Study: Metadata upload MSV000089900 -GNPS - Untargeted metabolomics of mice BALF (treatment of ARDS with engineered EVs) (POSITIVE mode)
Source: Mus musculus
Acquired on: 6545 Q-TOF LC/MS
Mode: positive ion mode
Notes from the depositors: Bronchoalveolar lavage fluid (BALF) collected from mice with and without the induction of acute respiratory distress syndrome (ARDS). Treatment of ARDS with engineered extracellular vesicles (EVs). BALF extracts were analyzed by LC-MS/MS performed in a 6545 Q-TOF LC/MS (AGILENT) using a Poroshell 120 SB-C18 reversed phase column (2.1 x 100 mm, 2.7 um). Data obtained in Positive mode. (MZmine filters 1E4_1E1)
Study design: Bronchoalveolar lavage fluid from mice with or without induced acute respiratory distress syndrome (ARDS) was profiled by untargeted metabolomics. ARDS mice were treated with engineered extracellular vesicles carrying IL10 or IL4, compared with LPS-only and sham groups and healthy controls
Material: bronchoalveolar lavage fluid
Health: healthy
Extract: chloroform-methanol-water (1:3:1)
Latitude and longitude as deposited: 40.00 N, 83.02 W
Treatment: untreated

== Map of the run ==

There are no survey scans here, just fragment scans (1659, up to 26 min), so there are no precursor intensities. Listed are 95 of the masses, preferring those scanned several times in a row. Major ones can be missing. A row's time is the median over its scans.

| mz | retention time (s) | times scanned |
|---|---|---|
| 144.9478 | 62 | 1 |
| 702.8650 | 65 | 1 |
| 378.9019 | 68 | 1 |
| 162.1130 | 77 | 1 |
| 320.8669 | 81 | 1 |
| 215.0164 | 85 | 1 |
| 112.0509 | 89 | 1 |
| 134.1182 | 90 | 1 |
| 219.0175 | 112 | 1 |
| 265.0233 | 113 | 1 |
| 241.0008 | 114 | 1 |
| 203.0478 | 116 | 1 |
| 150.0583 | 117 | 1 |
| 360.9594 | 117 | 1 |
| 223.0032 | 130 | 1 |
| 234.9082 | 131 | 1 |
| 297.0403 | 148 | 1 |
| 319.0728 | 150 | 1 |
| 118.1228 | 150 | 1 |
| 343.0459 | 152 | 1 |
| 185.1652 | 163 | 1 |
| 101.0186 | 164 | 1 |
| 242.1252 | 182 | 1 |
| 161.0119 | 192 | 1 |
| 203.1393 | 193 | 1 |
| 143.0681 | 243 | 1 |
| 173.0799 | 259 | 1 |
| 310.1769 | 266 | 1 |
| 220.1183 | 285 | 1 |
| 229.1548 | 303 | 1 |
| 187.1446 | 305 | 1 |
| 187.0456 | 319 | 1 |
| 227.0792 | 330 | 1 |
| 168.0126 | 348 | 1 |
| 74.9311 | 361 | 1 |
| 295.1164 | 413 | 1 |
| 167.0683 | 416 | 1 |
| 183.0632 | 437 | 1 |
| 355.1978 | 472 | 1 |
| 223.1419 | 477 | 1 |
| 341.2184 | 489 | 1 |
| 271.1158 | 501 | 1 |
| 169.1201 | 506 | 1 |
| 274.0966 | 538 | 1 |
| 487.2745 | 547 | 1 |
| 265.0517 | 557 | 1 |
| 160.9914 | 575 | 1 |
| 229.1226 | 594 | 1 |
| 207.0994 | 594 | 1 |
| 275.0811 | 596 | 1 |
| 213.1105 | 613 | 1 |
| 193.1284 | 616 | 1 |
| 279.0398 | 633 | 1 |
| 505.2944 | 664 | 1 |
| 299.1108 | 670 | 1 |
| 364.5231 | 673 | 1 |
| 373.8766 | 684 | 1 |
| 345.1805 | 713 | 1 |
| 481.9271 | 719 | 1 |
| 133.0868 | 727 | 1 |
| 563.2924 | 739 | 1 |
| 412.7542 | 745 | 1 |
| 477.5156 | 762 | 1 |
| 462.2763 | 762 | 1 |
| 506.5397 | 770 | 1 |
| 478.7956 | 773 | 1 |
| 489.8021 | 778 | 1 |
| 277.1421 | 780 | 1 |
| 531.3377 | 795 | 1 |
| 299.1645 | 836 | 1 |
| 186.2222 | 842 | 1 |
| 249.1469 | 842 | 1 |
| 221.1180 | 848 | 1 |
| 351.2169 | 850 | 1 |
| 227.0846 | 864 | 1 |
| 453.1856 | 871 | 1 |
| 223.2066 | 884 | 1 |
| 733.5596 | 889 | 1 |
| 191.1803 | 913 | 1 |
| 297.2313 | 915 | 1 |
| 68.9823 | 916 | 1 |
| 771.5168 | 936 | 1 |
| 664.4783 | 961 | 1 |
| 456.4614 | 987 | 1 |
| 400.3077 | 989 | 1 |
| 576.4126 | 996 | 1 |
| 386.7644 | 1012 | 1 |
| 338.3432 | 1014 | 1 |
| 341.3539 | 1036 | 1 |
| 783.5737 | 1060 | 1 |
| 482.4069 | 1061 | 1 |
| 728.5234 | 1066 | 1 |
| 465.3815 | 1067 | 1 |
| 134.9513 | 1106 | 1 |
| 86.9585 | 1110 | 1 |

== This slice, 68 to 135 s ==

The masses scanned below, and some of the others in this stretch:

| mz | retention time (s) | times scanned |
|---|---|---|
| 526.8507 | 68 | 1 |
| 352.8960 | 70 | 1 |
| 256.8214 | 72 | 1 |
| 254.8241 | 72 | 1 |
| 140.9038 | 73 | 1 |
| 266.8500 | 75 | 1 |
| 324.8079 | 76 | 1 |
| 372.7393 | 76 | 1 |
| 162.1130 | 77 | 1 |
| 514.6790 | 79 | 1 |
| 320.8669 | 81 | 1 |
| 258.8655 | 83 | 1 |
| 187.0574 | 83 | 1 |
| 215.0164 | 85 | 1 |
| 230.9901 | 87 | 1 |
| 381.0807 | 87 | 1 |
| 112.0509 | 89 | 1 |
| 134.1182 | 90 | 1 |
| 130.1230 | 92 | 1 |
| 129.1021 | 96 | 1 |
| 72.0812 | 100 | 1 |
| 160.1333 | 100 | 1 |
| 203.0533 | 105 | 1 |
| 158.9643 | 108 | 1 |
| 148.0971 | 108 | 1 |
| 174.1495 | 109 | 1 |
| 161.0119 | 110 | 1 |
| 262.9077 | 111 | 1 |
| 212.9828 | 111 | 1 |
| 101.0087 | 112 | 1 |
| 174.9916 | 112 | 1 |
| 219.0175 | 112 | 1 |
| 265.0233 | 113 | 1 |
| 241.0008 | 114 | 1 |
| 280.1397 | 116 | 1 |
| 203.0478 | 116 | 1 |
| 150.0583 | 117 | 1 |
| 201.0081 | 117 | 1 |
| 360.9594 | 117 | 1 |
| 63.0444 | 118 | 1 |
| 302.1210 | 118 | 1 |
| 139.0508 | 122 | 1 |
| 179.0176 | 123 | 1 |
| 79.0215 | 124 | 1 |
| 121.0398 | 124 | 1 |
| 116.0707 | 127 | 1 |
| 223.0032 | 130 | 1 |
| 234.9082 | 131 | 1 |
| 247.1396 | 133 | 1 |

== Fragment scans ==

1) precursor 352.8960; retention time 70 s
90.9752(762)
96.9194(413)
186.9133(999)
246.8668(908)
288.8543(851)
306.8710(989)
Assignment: Likely inorganic or metal-containing ion.

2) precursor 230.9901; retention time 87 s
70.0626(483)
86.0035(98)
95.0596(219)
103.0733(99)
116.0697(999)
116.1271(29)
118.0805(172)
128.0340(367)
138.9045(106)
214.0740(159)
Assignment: No confident formula. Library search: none.

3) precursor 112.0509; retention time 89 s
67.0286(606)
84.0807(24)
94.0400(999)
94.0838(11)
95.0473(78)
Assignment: Ion C4H6N3O+, likely [M+H]+ of C4H5N3O; structure open.
Peak formulas, by exact mass: 67.0286 C3H3N2+ (loss of CH3NO); 94.0400 C4H4N3+ (loss of H2O)

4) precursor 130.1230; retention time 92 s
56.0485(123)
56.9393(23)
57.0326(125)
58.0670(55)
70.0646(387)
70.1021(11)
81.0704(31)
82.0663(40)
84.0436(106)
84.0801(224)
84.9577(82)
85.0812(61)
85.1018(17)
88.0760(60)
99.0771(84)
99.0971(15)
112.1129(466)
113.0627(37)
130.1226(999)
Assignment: Ion C7H16NO+, likely [M+H]+ of C7H15NO; structure open.
Peak formulas, by exact mass: 56.0485 C3H6N+ (loss of C4H10O); 57.0326 C3H5O+ (loss of C4H11N); 70.0646 C4H8N+ (loss of C3H8O); 81.0704 C6H9+; 82.0663 C5H8N+; 84.0801 C5H10N+ (loss of C2H6O); 88.0760 C4H10NO+ (loss of C3H6); 112.1129 C7H14N+ (loss of H2O); 130.1226 C7H16NO+ precursor

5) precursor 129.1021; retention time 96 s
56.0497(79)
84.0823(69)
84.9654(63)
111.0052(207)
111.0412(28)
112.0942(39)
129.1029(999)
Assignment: Ion C6H13N2O+, likely [M+H]+ of C6H12N2O; structure open.

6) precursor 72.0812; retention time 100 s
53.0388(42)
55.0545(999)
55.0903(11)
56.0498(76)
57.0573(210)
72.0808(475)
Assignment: The ion is C4H10N+.
Peak formulas, by exact mass: 55.0545 C4H7+ (loss of NH3); 56.0498 C3H6N+ (loss of CH4); 72.0808 C4H10N+ precursor

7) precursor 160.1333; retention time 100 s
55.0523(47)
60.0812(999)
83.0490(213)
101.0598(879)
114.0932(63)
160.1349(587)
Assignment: Precursor loses C3H9N to 101.0598. Formula candidates: C8H18NO2+ 0.57. Assuming C8H18NO2+: fragments: 101.0598 C5H9O2+, 83.0490 C5H7O+, 60.0812 C3H10N+. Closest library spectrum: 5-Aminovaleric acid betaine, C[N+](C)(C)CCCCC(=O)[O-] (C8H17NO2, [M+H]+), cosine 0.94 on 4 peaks; too weak to name it.

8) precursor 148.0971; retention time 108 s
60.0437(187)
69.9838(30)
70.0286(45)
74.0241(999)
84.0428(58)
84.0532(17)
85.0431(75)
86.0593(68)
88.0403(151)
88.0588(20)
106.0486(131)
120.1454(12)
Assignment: The ion is C6H14NO3+. Class: Carboxylic acids and derivatives.
Peak formulas, by exact mass: 60.0437 C2H6NO+ (loss of C4H8O2); 70.0286 C3H4NO+; 74.0241 C2H4NO2+ (loss of C4H10O); 86.0593 C4H8NO+ (loss of C2H6O2); 88.0403 C3H6NO2+ (loss of C3H8O)

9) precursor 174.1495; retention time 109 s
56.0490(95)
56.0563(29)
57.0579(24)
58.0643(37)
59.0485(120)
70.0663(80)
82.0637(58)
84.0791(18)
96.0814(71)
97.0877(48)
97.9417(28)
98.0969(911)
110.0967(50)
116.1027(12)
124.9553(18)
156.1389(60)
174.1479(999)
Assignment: The ion is C9H20NO2+.
Peak formulas, by exact mass: 56.0490 C3H6N+; 58.0643 C3H8N+; 59.0485 C3H7O+; 70.0663 C4H8N+; 96.0814 C6H10N+; 98.0969 C6H12N+ (loss of C3H8O2); 110.0967 C7H12N+; 156.1389 C9H18NO+ (loss of H2O); 174.1479 C9H20NO2+ precursor

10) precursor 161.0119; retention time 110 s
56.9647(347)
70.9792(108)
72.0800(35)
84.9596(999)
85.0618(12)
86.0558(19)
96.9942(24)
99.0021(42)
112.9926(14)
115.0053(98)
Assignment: Probably not a sample metabolite as such: calcium adduct ion, CaC4H9O4+.

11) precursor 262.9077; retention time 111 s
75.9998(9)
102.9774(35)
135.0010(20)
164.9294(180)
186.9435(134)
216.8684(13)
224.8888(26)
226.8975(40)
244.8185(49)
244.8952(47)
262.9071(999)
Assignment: Likely inorganic or metal-containing ion. This scan alone may not settle the call.

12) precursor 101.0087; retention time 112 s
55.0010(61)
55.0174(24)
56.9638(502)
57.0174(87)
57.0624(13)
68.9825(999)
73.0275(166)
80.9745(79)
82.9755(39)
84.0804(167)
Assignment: Likely inorganic or metal-containing ion.

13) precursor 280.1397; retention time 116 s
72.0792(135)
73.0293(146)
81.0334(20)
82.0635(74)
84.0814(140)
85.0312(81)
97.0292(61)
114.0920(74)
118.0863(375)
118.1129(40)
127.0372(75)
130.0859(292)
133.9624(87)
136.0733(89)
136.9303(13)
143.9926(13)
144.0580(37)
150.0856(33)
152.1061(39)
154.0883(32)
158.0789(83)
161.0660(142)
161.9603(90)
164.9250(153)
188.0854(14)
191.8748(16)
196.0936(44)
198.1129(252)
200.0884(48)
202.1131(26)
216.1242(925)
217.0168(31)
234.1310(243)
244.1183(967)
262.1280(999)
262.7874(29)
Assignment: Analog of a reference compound (CC(C)(C)C(N)C(=O)OCC(=O)C(O)C(O)C(O)CO); mass difference -14.0157, -CH2. That gives C11H21NO7 ([M+H]+). The link is tentative.
Peak formulas, by exact mass: 84.0814 C5H10N+; 97.0292 C5H5O2+; 114.0920 C6H12NO+; 118.0863 C5H12NO2+; 130.0859 C6H12NO2+; 152.1061 C9H14NO+; 198.1129 C10H16NO3+; 216.1242 C10H18NO4+ (loss of CH2O2 + H2O); 244.1183 C11H18NO5+ (loss of 2 H2O); 262.1280 C11H20NO6+ (loss of H2O)

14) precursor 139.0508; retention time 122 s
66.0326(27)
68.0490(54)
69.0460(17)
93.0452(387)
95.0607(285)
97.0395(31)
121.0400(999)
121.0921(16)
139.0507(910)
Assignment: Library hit: Urocanic acid; C6H6N2O2; [M+H]+; C(=Cc1cnc[nH]1)C(=O)O. Isomers are not excluded.
Peak formulas, by exact mass: 66.0326 C4H4N+ (loss of C2H3NO2); 68.0490 C4H6N+ (loss of C2HNO2); 93.0452 C5H5N2+ (loss of CH2O2); 95.0607 C5H7N2+ (loss of CO2); 97.0395 C4H5N2O+ (loss of C2H2O); 121.0400 C6H5N2O+ (loss of H2O); 139.0507 C6H7N2O2+ precursor

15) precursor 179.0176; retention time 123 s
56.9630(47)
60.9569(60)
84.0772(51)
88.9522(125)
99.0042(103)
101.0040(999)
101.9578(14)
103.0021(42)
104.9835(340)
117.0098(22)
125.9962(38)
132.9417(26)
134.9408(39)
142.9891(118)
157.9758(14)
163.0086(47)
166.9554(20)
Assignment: Likely Dimethyl sulfoxide, C[S+](C)[O-] (C2H6OS, [2M+Na]+). This ion alone may not settle the call.
Peak formulas, by exact mass: 101.0040 C2H6NaOS+ (loss of C2H6OS); 104.9835 C3H5S2+

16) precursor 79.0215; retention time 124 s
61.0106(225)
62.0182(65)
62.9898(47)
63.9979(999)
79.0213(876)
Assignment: Comes out with scan 15, and together they fit one molecule, C2H6OS, as [2M+Na]+ there and [M+H]+ here. Best structure, with high confidence: Dimethyl sulfoxide, C[S+](C)[O-] (C2H6OS, [M+H]+).
Candidates for C2H6OS [M+H]+, with the chance of each: 0.90 Dimethyl sulfoxide, C[S+](C)[O-]; 0.10 something else
Peak formulas, by exact mass: 61.0106 C2H5S+ (loss of H2O); 62.9898 CH3OS+ (loss of CH4); 79.0213 C2H7OS+ precursor

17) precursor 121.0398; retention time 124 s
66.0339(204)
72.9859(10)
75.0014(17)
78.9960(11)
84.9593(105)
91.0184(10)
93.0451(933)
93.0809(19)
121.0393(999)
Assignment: Comes out with scan 14, and together they fit one molecule, C6H6N2O2, as [M+H]+ there and [M+H-H2O]+ here. So this ion is probably C6H5N2O+.
Peak formulas, by exact mass: 66.0339 C4H4N+ (loss of C2HNO); 93.0451 C5H5N2+ (loss of CO); 121.0393 C6H5N2O+ precursor

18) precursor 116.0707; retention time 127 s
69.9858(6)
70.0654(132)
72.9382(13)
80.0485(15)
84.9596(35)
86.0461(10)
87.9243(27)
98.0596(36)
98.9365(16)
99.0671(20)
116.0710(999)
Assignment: Ion C5H10NO2+, likely [M+H]+ of C5H9NO2; structure open.
Candidates for C5H9NO2 [M+H]+, with the chance of each: 0.09 2-(methylamino)but-2-enoic acid, CC=C(NC)C(=O)O; 0.05 2-methyl-3,4-dihydro-2H-pyrrole-3,4-diol, CC1N=CC(O)C1O; 0.03 Proline, O=C(O)C1CCCN1; 0.83 something else
Peak formulas, by exact mass: 70.0654 C4H8N+ (loss of CH2O2); 80.0485 C5H6N+ (loss of 2 H2O); 98.0596 C5H8NO+ (loss of H2O); 116.0710 C5H10NO2+ precursor

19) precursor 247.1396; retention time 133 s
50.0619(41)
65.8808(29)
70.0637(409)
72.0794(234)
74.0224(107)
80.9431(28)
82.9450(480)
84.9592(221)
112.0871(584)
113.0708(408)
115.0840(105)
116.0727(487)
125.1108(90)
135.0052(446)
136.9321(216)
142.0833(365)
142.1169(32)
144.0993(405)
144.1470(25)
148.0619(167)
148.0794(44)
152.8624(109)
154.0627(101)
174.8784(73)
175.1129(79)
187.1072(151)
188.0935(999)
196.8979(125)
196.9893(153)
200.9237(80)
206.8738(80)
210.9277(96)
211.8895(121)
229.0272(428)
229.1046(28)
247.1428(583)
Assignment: No confident formula. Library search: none.

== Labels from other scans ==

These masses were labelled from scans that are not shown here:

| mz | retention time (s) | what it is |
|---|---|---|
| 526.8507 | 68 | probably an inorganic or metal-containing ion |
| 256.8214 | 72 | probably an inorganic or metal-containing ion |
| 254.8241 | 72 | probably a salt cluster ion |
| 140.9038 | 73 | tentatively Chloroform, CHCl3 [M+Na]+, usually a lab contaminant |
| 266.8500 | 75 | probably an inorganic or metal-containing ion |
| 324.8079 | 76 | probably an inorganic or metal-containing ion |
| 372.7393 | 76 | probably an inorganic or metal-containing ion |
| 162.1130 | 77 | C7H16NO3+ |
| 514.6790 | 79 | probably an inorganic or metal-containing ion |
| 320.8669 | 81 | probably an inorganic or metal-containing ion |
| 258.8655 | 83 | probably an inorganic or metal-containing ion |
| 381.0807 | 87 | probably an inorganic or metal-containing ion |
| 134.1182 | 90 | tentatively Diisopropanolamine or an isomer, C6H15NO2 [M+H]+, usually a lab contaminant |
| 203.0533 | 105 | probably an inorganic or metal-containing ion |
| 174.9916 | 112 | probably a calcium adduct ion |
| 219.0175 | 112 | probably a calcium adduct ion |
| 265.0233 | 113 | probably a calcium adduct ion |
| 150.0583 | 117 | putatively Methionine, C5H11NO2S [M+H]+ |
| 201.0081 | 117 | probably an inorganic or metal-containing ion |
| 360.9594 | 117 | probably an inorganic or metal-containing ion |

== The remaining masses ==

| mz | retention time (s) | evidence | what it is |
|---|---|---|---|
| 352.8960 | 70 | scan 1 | probably an inorganic or metal-containing ion |
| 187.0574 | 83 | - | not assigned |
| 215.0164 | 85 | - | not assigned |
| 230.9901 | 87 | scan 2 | not assigned |
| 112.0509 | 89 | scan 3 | probably C4H5N3O [M+H]+ |
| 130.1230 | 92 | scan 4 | probably C7H15NO [M+H]+ |
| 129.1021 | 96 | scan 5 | probably C6H12N2O [M+H]+ |
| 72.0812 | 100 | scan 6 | C4H10N+ |
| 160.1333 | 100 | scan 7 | not assigned |
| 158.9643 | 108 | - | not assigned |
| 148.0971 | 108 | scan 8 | C6H14NO3+ |
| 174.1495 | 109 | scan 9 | C9H20NO2+ |
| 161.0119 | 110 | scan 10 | probably a calcium adduct ion |
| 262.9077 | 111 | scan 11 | probably an inorganic or metal-containing ion |
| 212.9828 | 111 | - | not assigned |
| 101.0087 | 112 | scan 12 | probably an inorganic or metal-containing ion |
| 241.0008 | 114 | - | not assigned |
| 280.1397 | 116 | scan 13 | probably C11H21NO7 [M+H]+ |
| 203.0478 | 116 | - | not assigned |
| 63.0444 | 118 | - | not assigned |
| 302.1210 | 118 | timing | probably [M+Na]+ of the molecule that gives 280.1397 (C11H21NO7) |
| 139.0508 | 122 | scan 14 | putatively Urocanic acid, C6H6N2O2 [M+H]+ |
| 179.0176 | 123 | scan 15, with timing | probably [2M+Na]+ of the molecule that gives 79.0215 (Dimethyl sulfoxide), usually a lab contaminant |
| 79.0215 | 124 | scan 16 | Dimethyl sulfoxide, C2H6OS [M+H]+, usually a lab contaminant |
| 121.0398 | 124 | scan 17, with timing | probably [M+H-H2O]+ of the molecule that gives 139.0508 (putatively Urocanic acid) |
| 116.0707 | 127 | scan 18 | probably C5H9NO2 [M+H]+ |
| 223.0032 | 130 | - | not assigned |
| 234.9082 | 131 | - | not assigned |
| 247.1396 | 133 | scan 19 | not assigned |

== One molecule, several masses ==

- At 116 s, 2 masses probably come from one molecule, C11H21NO7: 280.1397 [M+H]+ and 302.1210 [M+Na]+.
- At 122 s, 2 masses probably come from one molecule, putatively Urocanic acid (C6H6N2O2): 139.0508 [M+H]+ and 121.0398 [M+H-H2O]+.
- At 124 s, 2 masses probably come from one molecule, Dimethyl sulfoxide (C2H6OS), usually a lab contaminant: 79.0215 [M+H]+ and 179.0176 [2M+Na]+.